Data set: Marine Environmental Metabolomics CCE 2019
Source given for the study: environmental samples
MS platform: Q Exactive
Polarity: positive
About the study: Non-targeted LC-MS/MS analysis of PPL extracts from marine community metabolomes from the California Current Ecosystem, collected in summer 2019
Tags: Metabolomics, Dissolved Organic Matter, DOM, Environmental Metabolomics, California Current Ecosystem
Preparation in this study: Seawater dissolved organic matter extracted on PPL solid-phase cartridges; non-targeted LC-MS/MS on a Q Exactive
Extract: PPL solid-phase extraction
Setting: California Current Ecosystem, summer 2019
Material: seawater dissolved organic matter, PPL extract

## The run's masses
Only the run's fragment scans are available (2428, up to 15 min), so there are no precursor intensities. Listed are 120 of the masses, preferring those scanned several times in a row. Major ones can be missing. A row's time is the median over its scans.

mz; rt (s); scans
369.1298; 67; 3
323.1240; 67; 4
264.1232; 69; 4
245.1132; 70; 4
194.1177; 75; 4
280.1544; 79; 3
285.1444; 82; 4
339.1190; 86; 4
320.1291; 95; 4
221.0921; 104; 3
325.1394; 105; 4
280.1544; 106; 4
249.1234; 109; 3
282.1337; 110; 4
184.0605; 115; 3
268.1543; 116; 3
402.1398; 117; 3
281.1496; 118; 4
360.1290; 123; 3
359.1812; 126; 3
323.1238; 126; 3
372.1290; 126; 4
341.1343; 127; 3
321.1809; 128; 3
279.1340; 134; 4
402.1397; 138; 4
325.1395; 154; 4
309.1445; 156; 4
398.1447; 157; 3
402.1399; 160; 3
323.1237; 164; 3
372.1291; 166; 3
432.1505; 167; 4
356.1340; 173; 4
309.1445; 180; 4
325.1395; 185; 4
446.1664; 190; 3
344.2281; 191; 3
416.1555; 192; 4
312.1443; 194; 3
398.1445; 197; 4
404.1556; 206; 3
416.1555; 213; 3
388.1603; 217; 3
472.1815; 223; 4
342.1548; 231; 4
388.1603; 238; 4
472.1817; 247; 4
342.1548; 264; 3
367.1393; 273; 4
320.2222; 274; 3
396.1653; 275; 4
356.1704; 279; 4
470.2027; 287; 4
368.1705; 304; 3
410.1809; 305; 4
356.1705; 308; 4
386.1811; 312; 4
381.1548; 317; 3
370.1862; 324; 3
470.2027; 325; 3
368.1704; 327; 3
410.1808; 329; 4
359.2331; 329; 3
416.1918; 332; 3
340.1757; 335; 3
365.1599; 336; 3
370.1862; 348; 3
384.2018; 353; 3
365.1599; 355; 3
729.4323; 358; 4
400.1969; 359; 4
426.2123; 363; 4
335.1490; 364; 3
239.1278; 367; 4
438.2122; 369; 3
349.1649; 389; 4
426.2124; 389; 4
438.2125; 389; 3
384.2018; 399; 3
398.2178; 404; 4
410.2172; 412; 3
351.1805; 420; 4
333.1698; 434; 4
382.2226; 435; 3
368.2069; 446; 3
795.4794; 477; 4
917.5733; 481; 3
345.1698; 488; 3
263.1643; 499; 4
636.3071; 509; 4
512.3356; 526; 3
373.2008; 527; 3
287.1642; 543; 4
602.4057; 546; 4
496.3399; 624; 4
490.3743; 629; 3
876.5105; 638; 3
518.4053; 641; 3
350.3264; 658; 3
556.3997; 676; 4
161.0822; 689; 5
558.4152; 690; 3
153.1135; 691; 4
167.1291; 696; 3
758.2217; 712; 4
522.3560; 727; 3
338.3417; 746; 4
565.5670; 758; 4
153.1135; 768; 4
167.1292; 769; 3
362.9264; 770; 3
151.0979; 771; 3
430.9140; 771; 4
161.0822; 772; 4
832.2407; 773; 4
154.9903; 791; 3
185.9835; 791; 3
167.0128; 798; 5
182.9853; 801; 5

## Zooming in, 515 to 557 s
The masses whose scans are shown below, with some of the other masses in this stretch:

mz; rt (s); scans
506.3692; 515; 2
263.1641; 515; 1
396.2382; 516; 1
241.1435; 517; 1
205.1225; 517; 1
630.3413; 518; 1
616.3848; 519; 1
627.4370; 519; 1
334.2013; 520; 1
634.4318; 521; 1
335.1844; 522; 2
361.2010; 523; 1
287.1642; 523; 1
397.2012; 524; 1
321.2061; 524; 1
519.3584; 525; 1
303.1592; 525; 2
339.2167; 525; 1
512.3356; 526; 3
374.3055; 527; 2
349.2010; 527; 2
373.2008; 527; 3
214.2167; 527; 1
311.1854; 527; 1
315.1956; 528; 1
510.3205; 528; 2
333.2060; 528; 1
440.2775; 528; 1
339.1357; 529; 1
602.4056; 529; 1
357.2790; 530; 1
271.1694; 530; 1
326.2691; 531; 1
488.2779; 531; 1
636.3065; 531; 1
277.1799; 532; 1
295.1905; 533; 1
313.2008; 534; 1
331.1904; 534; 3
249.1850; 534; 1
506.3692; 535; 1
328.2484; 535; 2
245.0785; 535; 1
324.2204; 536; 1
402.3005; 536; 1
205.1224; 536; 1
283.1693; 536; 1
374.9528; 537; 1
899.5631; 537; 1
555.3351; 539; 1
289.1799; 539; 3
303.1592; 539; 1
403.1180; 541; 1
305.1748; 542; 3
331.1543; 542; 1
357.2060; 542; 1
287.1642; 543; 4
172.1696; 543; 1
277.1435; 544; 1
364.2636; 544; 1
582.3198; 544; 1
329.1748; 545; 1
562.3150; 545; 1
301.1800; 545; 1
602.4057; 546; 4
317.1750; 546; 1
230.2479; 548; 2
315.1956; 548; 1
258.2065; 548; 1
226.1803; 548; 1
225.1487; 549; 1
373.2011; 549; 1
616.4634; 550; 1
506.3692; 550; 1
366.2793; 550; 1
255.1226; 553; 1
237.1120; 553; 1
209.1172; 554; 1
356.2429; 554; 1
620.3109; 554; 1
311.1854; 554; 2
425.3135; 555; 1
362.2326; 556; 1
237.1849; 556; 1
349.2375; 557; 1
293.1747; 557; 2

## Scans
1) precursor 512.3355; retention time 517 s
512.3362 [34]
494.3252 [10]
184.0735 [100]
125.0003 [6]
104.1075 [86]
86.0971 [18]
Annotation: Tentatively the lipid LPC 16:0;O (C24H50NO8P, [M+H]+).
Assigned peaks: 86.0971: C5H12N+ | 104.1075: C5H14NO+ | 125.0003: C2H6O4P+ | 184.0735: C5H15NO4P+ | 494.3252: C24H49NO7P+ | 512.3362: C24H51NO8P+ (precursor)

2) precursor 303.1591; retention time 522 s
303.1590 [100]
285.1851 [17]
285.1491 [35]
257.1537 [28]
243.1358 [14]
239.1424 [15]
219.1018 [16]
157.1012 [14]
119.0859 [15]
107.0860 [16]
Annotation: Ion formula C18H23O4+; adduct and structure open.
Assigned peaks: 107.0860: C8H11+ | 119.0859: C9H11+ | 157.1012: C12H13+ | 219.1018: C13H15O3+ | 257.1537: C17H21O2+ | 285.1491: C18H21O3+ | 303.1590: C18H23O4+ (precursor)

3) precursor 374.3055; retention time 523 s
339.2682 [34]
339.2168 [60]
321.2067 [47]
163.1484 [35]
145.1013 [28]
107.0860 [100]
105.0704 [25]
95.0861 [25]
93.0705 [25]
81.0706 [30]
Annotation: Ion formula C24H40NO2+; adduct and structure open.
Assigned peaks: 81.0706: C6H9+ | 93.0705: C7H9+ | 95.0861: C7H11+ | 105.0704: C8H9+ | 107.0860: C8H11+ | 163.1484: C12H19+

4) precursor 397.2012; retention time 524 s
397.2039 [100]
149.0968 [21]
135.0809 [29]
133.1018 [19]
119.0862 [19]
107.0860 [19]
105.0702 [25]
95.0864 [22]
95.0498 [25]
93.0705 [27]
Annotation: Ion formula C24H29O5+; adduct and structure open.
Assigned peaks: 93.0705: C7H9+ | 95.0498: C6H7O+ | 95.0864: C7H11+ | 105.0702: C8H9+ | 107.0860: C8H11+ | 119.0862: C9H11+ | 135.0809: C9H11O+ | 149.0968: C10H13O+ | 397.2039: C24H29O5+ (precursor)

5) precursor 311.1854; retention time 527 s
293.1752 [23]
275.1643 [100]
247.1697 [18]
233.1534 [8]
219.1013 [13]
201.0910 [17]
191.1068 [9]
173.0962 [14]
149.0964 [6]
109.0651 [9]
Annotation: Ion C17H27O5+, likely [M+H]+ of C17H26O5; structure open.

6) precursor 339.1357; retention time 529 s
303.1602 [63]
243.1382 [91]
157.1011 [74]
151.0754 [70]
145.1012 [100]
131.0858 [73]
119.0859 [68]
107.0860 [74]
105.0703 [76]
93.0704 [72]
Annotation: Best ion formula, uncertain: C18H24ClO4+.
Assigned peaks: 93.0704: C7H9+ | 105.0703: C8H9+ | 107.0860: C8H11+ | 119.0859: C9H11+ | 131.0858: C10H11+ | 151.0754: C9H11O2+ | 157.1011: C12H13+ | 243.1382: C16H19O2+ | 303.1602: C18H23O4+

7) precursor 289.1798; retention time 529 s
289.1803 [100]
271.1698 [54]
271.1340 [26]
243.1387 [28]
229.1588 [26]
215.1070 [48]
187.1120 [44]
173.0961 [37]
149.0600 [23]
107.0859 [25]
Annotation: Ion formula C18H25O3+; adduct and structure open.
Assigned peaks: 107.0859: C8H11+ | 149.0600: C9H9O2+ | 173.0961: C12H13O+ | 187.1120: C13H15O+ | 215.1070: C14H15O2+ | 229.1588: C16H21O+ | 243.1387: C16H19O2+ | 271.1698: C18H23O2+ | 289.1803: C18H25O3+ (precursor)

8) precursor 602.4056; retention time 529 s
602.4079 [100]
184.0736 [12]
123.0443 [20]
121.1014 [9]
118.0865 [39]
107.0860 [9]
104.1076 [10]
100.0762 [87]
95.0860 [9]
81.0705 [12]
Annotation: Best ion formula, uncertain: C35H56NO7+.
Assigned peaks: 81.0705: C6H9+ | 95.0860: C7H11+ | 100.0762: C5H10NO+ | 104.1076: C5H14NO+ | 107.0860: C8H11+ | 118.0865: C5H12NO2+ | 121.1014: C9H13+ | 123.0443: C7H7O2+ | 602.4079: C35H56NO7+ (precursor)

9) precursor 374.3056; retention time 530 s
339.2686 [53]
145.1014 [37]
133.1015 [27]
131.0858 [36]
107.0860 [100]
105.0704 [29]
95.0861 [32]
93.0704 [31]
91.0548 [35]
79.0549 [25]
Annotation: Ion formula C24H40NO2+; adduct and structure open.
Assigned peaks: 79.0549: C6H7+ | 91.0548: C7H7+ | 93.0704: C7H9+ | 95.0861: C7H11+ | 105.0704: C8H9+ | 107.0860: C8H11+ | 131.0858: C10H11+ | 339.2686: C24H35O+

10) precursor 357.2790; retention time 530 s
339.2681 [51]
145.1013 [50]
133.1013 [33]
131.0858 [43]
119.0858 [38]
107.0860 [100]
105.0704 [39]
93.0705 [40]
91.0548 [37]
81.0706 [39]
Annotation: Ion formula C24H37O2+; adduct and structure open.
Assigned peaks: 81.0706: C6H9+ | 91.0548: C7H7+ | 93.0705: C7H9+ | 105.0704: C8H9+ | 107.0860: C8H11+ | 119.0858: C9H11+ | 131.0858: C10H11+

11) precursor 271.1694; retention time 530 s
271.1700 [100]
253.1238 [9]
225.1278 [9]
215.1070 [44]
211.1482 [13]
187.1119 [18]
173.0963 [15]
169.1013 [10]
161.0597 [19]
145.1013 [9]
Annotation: Ion formula C18H23O2+; adduct and structure open.
Assigned peaks: 161.0597: C10H9O2+ | 169.1013: C13H13+ | 173.0963: C12H13O+ | 187.1119: C13H15O+ | 211.1482: C16H19+ | 215.1070: C14H15O2+ | 225.1278: C16H17O+ | 271.1700: C18H23O2+ (precursor)

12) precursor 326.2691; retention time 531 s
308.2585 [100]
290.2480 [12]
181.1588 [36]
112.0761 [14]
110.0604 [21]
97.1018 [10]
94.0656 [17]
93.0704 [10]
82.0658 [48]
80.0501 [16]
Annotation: Ion formula C19H36NO3+; adduct and structure open.
Assigned peaks: 80.0501: C5H6N+ | 82.0658: C5H8N+ | 93.0704: C7H9+ | 94.0656: C6H8N+ | 97.1018: C7H13+ | 110.0604: C6H8NO+ | 112.0761: C6H10NO+ | 181.1588: C12H21O+

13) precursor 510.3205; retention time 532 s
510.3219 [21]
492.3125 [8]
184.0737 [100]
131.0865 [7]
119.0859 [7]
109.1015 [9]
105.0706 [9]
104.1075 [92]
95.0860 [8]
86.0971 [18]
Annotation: Tentatively the lipid LPC 16:1;O (C24H48NO8P, [M+H]+).
Assigned peaks: 86.0971: C5H12N+ | 95.0860: C7H11+ | 104.1075: C5H14NO+ | 105.0706: C8H9+ | 109.1015: C8H13+ | 119.0859: C9H11+ | 131.0865: C10H11+ | 184.0737: C5H15NO4P+ | 510.3219: C24H49NO8P+ (precursor)

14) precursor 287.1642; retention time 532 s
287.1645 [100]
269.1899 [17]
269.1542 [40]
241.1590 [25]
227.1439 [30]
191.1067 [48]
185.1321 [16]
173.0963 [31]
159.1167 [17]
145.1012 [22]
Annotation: Ion formula C18H23O3+; adduct and structure open.
Assigned peaks: 159.1167: C12H15+ | 173.0963: C12H13O+ | 191.1067: C12H15O2+ | 227.1439: C16H19O+ | 241.1590: C17H21O+ | 269.1542: C18H21O2+ | 287.1645: C18H23O3+ (precursor)

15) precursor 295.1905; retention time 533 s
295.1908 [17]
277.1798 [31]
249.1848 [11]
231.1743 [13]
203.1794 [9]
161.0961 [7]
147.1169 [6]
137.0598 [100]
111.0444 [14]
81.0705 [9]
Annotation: Ion C17H27O4+, likely [M+H]+ of C17H26O4; structure open.
Assigned peaks: 81.0705: C6H9+ | 111.0444: C6H7O2+ | 137.0598: C8H9O2+ | 147.1169: C11H15+ | 161.0961: C11H13O+ | 203.1794: C15H23+ | 231.1743: C16H23O+ | 295.1908: C17H27O4+ (precursor)

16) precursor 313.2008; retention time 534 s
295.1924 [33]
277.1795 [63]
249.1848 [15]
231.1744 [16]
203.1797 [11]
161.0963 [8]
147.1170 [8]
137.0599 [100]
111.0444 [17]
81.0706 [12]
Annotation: Ion C17H29O5+, likely [M+H]+ of C17H28O5; structure open.
Possible structures for C17H28O5 [M+H]+ (probability): 11-(2-hydroxy-3,4-dimethyl-5-oxofuran-2-yl)undecanoic acid, CC1=C(C)C(O)(CCCCCCCCCCC(=O)O)OC1=O, p=0.46 | other, p=0.54
Assigned peaks: 81.0706: C6H9+ | 111.0444: C6H7O2+ | 137.0599: C8H9O2+ | 147.1170: C11H15+ | 161.0963: C11H13O+ | 203.1797: C15H23+ | 231.1744: C16H23O+ | 295.1924: C17H27O4+

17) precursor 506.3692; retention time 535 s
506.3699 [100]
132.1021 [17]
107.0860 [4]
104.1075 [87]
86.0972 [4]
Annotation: Low-mass fragments fit 132.1021 C6H14NO2+, 104.1075 C5H14NO+. Possible markers: 104.1075 (choline). Candidate ion formulas, none certain: C26H52NO8+, score 0.78. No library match.

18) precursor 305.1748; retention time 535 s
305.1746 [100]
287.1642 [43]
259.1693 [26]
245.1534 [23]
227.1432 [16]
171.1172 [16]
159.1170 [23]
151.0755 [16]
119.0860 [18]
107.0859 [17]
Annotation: Ion formula C18H25O4+; adduct and structure open.
Assigned peaks: 107.0859: C8H11+ | 119.0860: C9H11+ | 151.0755: C9H11O2+ | 159.1170: C12H15+ | 171.1172: C13H15+ | 227.1432: C16H19O+ | 259.1693: C17H23O2+ | 305.1746: C18H25O4+ (precursor)

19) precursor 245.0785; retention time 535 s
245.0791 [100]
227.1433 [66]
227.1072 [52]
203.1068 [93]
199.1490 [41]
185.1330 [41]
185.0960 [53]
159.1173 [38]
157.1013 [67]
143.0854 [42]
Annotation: Best ion formula, uncertain: C12H14NaO4+.
Assigned peaks: 143.0854: C11H11+ | 245.0791: C12H14NaO4+ (precursor)

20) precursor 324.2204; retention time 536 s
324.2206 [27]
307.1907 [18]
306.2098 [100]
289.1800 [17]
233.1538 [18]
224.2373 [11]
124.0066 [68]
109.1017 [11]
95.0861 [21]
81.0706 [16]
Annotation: Ion C15H34NO4S+, likely [M+H]+ of C15H33NO4S; structure open.

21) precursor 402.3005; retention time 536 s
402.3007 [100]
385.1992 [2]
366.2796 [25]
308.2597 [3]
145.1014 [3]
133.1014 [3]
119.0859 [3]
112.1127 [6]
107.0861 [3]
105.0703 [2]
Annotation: Ion formula C25H40NO3+; adduct and structure open.
Assigned peaks: 105.0703: C8H9+ | 107.0861: C8H11+ | 112.1127: C7H14N+ | 119.0859: C9H11+ | 308.2597: C19H34NO2+ | 366.2796: C25H36NO+ | 402.3007: C25H40NO3+ (precursor)

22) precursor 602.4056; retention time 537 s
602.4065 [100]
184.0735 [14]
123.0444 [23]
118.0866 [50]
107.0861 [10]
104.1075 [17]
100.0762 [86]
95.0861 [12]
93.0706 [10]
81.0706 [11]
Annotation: Best ion formula, uncertain: C35H56NO7+.
Assigned peaks: 81.0706: C6H9+ | 93.0706: C7H9+ | 95.0861: C7H11+ | 100.0762: C5H10NO+ | 104.1075: C5H14NO+ | 107.0861: C8H11+ | 118.0866: C5H12NO2+ | 123.0444: C7H7O2+ | 602.4065: C35H56NO7+ (precursor)

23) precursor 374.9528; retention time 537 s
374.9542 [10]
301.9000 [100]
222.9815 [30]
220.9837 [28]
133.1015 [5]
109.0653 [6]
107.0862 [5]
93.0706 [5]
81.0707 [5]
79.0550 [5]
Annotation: Low-mass fragments fit 109.0653 C7H9O+, 107.0862 C8H11+, 93.0706 C7H9+, 81.0707 C6H9+, 79.0550 C6H7+. Formula: undetermined. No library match.

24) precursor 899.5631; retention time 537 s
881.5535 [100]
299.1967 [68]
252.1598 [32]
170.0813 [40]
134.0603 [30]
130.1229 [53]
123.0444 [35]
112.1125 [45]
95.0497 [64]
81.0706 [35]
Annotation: Best ion formula, uncertain: C50H79N2O12+.
Assigned peaks: 81.0706: C6H9+ | 95.0497: C6H7O+ | 112.1125: C7H14N+ | 123.0444: C7H7O2+ | 130.1229: C7H16NO+ | 134.0603: C8H8NO+ | 170.0813: C8H12NO3+ | 252.1598: C14H22NO3+ | 881.5535: C50H77N2O11+

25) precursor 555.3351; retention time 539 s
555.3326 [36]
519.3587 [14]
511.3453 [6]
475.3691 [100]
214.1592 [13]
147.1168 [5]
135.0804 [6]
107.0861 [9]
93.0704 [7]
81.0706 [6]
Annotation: Low-mass fragments fit 107.0861 C8H11+, 93.0704 C7H9+, 81.0706 C6H9+. Formula: undetermined. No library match.

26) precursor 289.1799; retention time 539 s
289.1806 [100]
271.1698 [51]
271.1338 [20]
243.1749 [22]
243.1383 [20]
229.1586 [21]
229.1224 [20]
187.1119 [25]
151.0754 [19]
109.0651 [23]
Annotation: Ion formula C18H25O3+; adduct and structure open.
Assigned peaks: 109.0651: C7H9O+ | 151.0754: C9H11O2+ | 187.1119: C13H15O+ | 229.1224: C15H17O2+ | 243.1383: C16H19O2+ | 243.1749: C17H23O+ | 271.1698: C18H23O2+ | 289.1806: C18H25O3+ (precursor)

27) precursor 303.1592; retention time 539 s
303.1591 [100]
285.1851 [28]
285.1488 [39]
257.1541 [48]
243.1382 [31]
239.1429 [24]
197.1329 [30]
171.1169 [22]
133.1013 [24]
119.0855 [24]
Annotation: Ion formula C18H23O4+; adduct and structure open.
Assigned peaks: 119.0855: C9H11+ | 171.1169: C13H15+ | 197.1329: C15H17+ | 243.1382: C16H19O2+ | 257.1541: C17H21O2+ | 285.1488: C18H21O3+ | 303.1591: C18H23O4+ (precursor)

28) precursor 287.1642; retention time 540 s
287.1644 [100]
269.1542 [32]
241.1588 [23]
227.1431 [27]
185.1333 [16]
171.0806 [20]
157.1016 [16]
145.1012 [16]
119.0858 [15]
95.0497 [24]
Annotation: Ion formula C18H23O3+; adduct and structure open.
Assigned peaks: 95.0497: C6H7O+ | 119.0858: C9H11+ | 157.1016: C12H13+ | 171.0806: C12H11O+ | 185.1333: C14H17+ | 227.1431: C16H19O+ | 241.1588: C17H21O+ | 269.1542: C18H21O2+ | 287.1644: C18H23O3+ (precursor)

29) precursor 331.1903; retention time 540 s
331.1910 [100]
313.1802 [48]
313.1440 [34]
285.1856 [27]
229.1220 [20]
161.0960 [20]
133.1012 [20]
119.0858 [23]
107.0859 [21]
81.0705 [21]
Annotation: Ion formula C20H27O4+; adduct and structure open.
Assigned peaks: 81.0705: C6H9+ | 107.0859: C8H11+ | 119.0858: C9H11+ | 161.0960: C11H13O+ | 285.1856: C19H25O2+ | 313.1802: C20H25O3+ | 331.1910: C20H27O4+ (precursor)

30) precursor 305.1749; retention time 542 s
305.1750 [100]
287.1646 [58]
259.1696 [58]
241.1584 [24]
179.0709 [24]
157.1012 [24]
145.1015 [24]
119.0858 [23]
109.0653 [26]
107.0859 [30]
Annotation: Ion formula C18H25O4+; adduct and structure open.
Assigned peaks: 107.0859: C8H11+ | 109.0653: C7H9O+ | 119.0858: C9H11+ | 157.1012: C12H13+ | 179.0709: C10H11O3+ | 259.1696: C17H23O2+ | 287.1646: C18H23O3+ | 305.1750: C18H25O4+ (precursor)

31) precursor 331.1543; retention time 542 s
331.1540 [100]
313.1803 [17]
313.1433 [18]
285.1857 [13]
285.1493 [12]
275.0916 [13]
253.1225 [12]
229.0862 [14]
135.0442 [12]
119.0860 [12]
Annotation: Ion formula C19H23O5+; adduct and structure open.
Possible structures for C19H22O5 [M+H]+ (probability): (-)2 -epi-5-Deoxy-strigol, CC1=CC(OC=C2C(=O)OC3C4=C(CCCC4(C)C)CC23)OC1=O, p=0.07 | Ineleganolide, C=C(C)C1CC(=O)C2C3OC4(C)CC5OC(=O)C(C2C1)C5C4C3=O, p=0.03 | CC12CCC3C(C(=O)C4OC45C(=O)CCCC35C=O)C1CCC2=O, p=0.03 | other, p=0.87
Assigned peaks: 119.0860: C9H11+ | 135.0442: C8H7O2+ | 229.0862: C14H13O3+ | 253.1225: C17H17O2+ | 275.0916: C15H15O5+ | 285.1493: C18H21O3+ | 331.1540: C19H23O5+ (precursor)

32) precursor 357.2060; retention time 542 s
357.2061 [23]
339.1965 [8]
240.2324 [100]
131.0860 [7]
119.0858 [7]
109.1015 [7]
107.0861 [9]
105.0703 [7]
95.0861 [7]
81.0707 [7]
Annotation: Best ion formula, uncertain: C22H29O4+. May be an in-source fragment. Much of the strong signal is not assigned to this ion.

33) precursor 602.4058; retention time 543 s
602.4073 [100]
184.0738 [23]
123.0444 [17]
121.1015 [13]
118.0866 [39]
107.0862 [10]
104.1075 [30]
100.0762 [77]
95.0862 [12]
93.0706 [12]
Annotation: Best ion formula, uncertain: C35H56NO7+.
Assigned peaks: 93.0706: C7H9+ | 95.0862: C7H11+ | 100.0762: C5H10NO+ | 104.1075: C5H14NO+ | 107.0862: C8H11+ | 118.0866: C5H12NO2+ | 121.1015: C9H13+ | 123.0444: C7H7O2+ | 602.4073: C35H56NO7+ (precursor)

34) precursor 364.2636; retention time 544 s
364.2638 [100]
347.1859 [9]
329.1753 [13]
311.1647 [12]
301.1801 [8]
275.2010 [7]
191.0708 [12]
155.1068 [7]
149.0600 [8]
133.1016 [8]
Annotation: Low-mass fragments fit 155.1068 C9H15O2+. Formula: undetermined. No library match.

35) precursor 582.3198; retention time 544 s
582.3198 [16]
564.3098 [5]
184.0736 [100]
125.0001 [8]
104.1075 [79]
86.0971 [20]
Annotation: Best ion formula, uncertain: C30H49NO8P+. Likely class: Glycerophospholipids.
Assigned peaks: 86.0971: C5H12N+ | 104.1075: C5H14NO+ | 125.0001: C2H6O4P+ | 184.0736: C5H15NO4P+ | 564.3098: C30H47NO7P+ | 582.3198: C30H49NO8P+ (precursor)

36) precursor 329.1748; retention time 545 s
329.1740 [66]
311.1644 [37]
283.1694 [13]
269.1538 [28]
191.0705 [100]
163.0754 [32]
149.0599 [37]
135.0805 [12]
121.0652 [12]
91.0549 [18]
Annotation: Neutral losses: H2O to 311.1644, CH2O2 to 283.1694, C2H4O2 to 269.1538. Low-mass fragments fit 135.0805 C9H11O+, 121.0652 C8H9O+, 91.0549 C7H7+. Possible markers: 91.0549 (benzyl or tropylium). Formula: undetermined. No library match.

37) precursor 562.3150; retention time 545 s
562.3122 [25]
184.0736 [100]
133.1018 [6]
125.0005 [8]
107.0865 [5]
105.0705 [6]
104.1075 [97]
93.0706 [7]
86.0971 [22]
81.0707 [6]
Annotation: Low-mass fragments fit 105.0705 C8H9+, 104.1075 C5H14NO+, 93.0706 C7H9+, 86.0971 C5H12N+, 81.0707 C6H9+. Possible markers: 104.1075 (choline). Candidate ion formulas, none certain: C27H49NO9P+, score 0.49. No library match.

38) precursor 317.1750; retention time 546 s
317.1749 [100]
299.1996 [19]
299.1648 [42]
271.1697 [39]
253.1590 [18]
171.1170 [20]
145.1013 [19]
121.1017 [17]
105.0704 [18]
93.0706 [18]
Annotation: Ion formula C19H25O4+; adduct and structure open.
Possible structures for C19H24O4 [M+H]+ (probability): C=C(C)C1CCC2=CC(CC(C)(O)Cc3ccc(o3)C1)OC2=O, p=0.06 | CC12CCC3C(CC(=O)C45OC4C(=O)CCC35C)C1CCC2=O, p=0.06 | CC1=C2C=C3CCC4C(C)(C)OC(=O)CC4(C)C3CC2OC1=O, p=0.05 | CC12CCC3C(C(=O)C4OC45C(=O)CCCC35C)C1CCC2=O, p=0.04 | other, p=0.79
Assigned peaks: 93.0706: C7H9+ | 105.0704: C8H9+ | 121.1017: C9H13+ | 171.1170: C13H15+ | 253.1590: C18H21O+ | 271.1697: C18H23O2+ | 299.1648: C19H23O3+ | 317.1749: C19H25O4+ (precursor)

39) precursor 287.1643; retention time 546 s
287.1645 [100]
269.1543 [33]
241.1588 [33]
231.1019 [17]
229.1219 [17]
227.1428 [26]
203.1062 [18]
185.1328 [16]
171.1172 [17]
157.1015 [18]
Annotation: Ion formula C18H23O3+; adduct and structure open.
Assigned peaks: 157.1015: C12H13+ | 171.1172: C13H15+ | 185.1328: C14H17+ | 231.1019: C14H15O3+ | 241.1588: C17H21O+ | 269.1543: C18H21O2+ | 287.1645: C18H23O3+ (precursor)

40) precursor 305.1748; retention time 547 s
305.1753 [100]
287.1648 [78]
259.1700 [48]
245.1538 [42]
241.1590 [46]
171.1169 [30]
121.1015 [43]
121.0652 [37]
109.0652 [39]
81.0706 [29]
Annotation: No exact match. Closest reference: 12,15-dihydroxy-7-methyl-8-oxabicyclo[11.3.0]hexadeca-2,10-dien-9-one, CC1CCCC=CC2CC(O)CC2C(O)C=CC(=O)O1 ([M+H-H2O]+ 263.1642), shifted by +42.0106 (+C2H2O). That gives C18H25O4+. Treat the relationship as a lead only.
Assigned peaks: 81.0706: C6H9+ | 109.0652: C7H9O+ | 121.0652: C8H9O+ | 121.1015: C9H13+ | 171.1169: C13H15+ | 241.1590: C17H21O+ | 245.1538: C16H21O2+ | 259.1700: C17H23O2+ | 287.1648: C18H23O3+ | 305.1753: C18H25O4+ (precursor)

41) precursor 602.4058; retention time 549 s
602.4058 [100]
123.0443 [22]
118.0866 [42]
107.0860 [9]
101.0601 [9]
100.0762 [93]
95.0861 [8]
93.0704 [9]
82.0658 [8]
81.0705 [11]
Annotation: Best ion formula, uncertain: C35H56NO7+.
Assigned peaks: 81.0705: C6H9+ | 82.0658: C5H8N+ | 93.0704: C7H9+ | 95.0861: C7H11+ | 100.0762: C5H10NO+ | 101.0601: C5H9O2+ | 107.0860: C8H11+ | 118.0866: C5H12NO2+ | 123.0443: C7H7O2+ | 602.4058: C35H56NO7+ (precursor)

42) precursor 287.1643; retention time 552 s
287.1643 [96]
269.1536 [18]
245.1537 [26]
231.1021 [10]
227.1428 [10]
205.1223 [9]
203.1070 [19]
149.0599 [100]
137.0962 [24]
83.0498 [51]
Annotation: Ion formula C18H23O3+; adduct and structure open.
Assigned peaks: 83.0498: C5H7O+ | 137.0962: C9H13O+ | 149.0599: C9H9O2+ | 203.1070: C13H15O2+ | 205.1223: C13H17O2+ | 231.1021: C14H15O3+ | 245.1537: C16H21O2+ | 287.1643: C18H23O3+ (precursor)

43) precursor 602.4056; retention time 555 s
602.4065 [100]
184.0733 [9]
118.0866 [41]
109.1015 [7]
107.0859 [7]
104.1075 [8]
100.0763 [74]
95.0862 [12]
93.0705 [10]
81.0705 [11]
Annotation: Best ion formula, uncertain: C35H56NO7+.
Assigned peaks: 81.0705: C6H9+ | 93.0705: C7H9+ | 95.0862: C7H11+ | 100.0763: C5H10NO+ | 104.1075: C5H14NO+ | 107.0859: C8H11+ | 109.1015: C8H13+ | 118.0866: C5H12NO2+ | 602.4065: C35H56NO7+ (precursor)

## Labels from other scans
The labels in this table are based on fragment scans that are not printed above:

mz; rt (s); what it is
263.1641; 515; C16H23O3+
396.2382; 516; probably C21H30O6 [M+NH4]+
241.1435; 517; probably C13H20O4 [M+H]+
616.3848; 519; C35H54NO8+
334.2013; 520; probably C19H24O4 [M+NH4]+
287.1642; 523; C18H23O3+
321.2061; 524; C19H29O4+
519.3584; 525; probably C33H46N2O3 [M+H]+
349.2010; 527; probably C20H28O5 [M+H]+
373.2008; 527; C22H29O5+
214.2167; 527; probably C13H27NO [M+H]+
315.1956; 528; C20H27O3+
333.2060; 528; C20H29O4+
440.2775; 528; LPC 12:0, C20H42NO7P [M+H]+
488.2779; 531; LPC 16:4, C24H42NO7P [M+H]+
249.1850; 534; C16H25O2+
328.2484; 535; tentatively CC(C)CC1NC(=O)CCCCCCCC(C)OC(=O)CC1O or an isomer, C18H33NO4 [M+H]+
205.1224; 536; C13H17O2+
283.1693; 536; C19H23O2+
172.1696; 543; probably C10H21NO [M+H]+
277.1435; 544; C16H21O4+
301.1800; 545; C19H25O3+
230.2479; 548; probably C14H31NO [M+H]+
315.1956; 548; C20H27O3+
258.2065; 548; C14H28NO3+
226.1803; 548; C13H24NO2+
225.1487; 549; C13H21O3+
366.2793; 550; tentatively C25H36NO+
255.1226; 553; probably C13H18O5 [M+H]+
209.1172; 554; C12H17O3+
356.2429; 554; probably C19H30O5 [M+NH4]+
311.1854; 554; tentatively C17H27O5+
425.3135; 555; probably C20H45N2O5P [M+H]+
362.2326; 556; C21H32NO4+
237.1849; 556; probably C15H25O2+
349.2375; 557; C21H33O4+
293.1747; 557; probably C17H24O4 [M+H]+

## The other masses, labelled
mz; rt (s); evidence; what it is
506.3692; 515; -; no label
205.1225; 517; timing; probably [M+H-2H2O]+ of the molecule that gives 241.1435 (C13H20O4)
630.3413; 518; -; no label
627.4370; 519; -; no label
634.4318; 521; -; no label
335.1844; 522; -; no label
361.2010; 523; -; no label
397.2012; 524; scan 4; C24H29O5+
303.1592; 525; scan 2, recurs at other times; C18H23O4+ (perhaps background, or a peak's tail)
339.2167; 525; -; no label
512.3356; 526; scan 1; tentatively LPC 16:0;O, C24H50NO8P [M+H]+
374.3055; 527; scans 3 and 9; C24H40NO2+
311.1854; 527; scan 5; probably C17H26O5 [M+H]+
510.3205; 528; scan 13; tentatively LPC 16:1;O, C24H48NO8P [M+H]+
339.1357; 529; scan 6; tentatively C18H24ClO4+
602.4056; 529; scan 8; tentatively C35H56NO7+
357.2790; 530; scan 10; C24H37O2+
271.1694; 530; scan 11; C18H23O2+
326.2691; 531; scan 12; C19H36NO3+
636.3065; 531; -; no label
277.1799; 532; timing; probably [M+H-2H2O]+ of the molecule that gives 313.2008 (C17H28O5)
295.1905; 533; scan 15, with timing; probably [M+H-H2O]+ of the molecule that gives 313.2008 (C17H28O5)
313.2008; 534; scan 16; probably C17H28O5 [M+H]+
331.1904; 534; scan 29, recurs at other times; C20H27O4+ (perhaps background, or a peak's tail)
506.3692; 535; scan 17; no label
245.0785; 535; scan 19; tentatively C12H14NaO4+
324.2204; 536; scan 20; probably C15H33NO4S [M+H]+
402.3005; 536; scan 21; C25H40NO3+
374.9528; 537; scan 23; no label
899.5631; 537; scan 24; tentatively C50H79N2O12+
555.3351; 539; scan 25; no label
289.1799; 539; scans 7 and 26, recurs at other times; C18H25O3+ (perhaps background, or a peak's tail)
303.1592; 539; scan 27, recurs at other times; C18H23O4+ (perhaps background, or a peak's tail)
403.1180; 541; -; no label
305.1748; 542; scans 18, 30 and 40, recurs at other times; C18H25O4+ (perhaps background, or a peak's tail)
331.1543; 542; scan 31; C19H23O5+
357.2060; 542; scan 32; tentatively C22H29O4+ (the spectrum may be mixed)
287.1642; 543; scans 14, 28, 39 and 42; C18H23O3+
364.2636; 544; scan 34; no label
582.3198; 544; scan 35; tentatively C30H49NO8P+
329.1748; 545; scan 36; no label
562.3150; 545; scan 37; no label
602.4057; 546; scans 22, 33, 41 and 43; tentatively C35H56NO7+
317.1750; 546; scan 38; C19H25O4+
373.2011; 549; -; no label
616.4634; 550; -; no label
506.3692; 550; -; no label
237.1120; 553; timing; probably [M+H-H2O]+ of the molecule that gives 255.1226 (C13H18O5)
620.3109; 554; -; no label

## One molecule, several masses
- At 517 s, 2 masses probably come from one molecule, C13H20O4: 241.1435 [M+H]+ and 205.1225 [M+H-2H2O]+.
- At 534 s, 3 masses probably come from one molecule, C17H28O5: 313.2008 [M+H]+, 295.1905 [M+H-H2O]+ and 277.1799 [M+H-2H2O]+.
- At 553 s, 2 masses probably come from one molecule, C13H18O5: 255.1226 [M+H]+ and 237.1120 [M+H-H2O]+.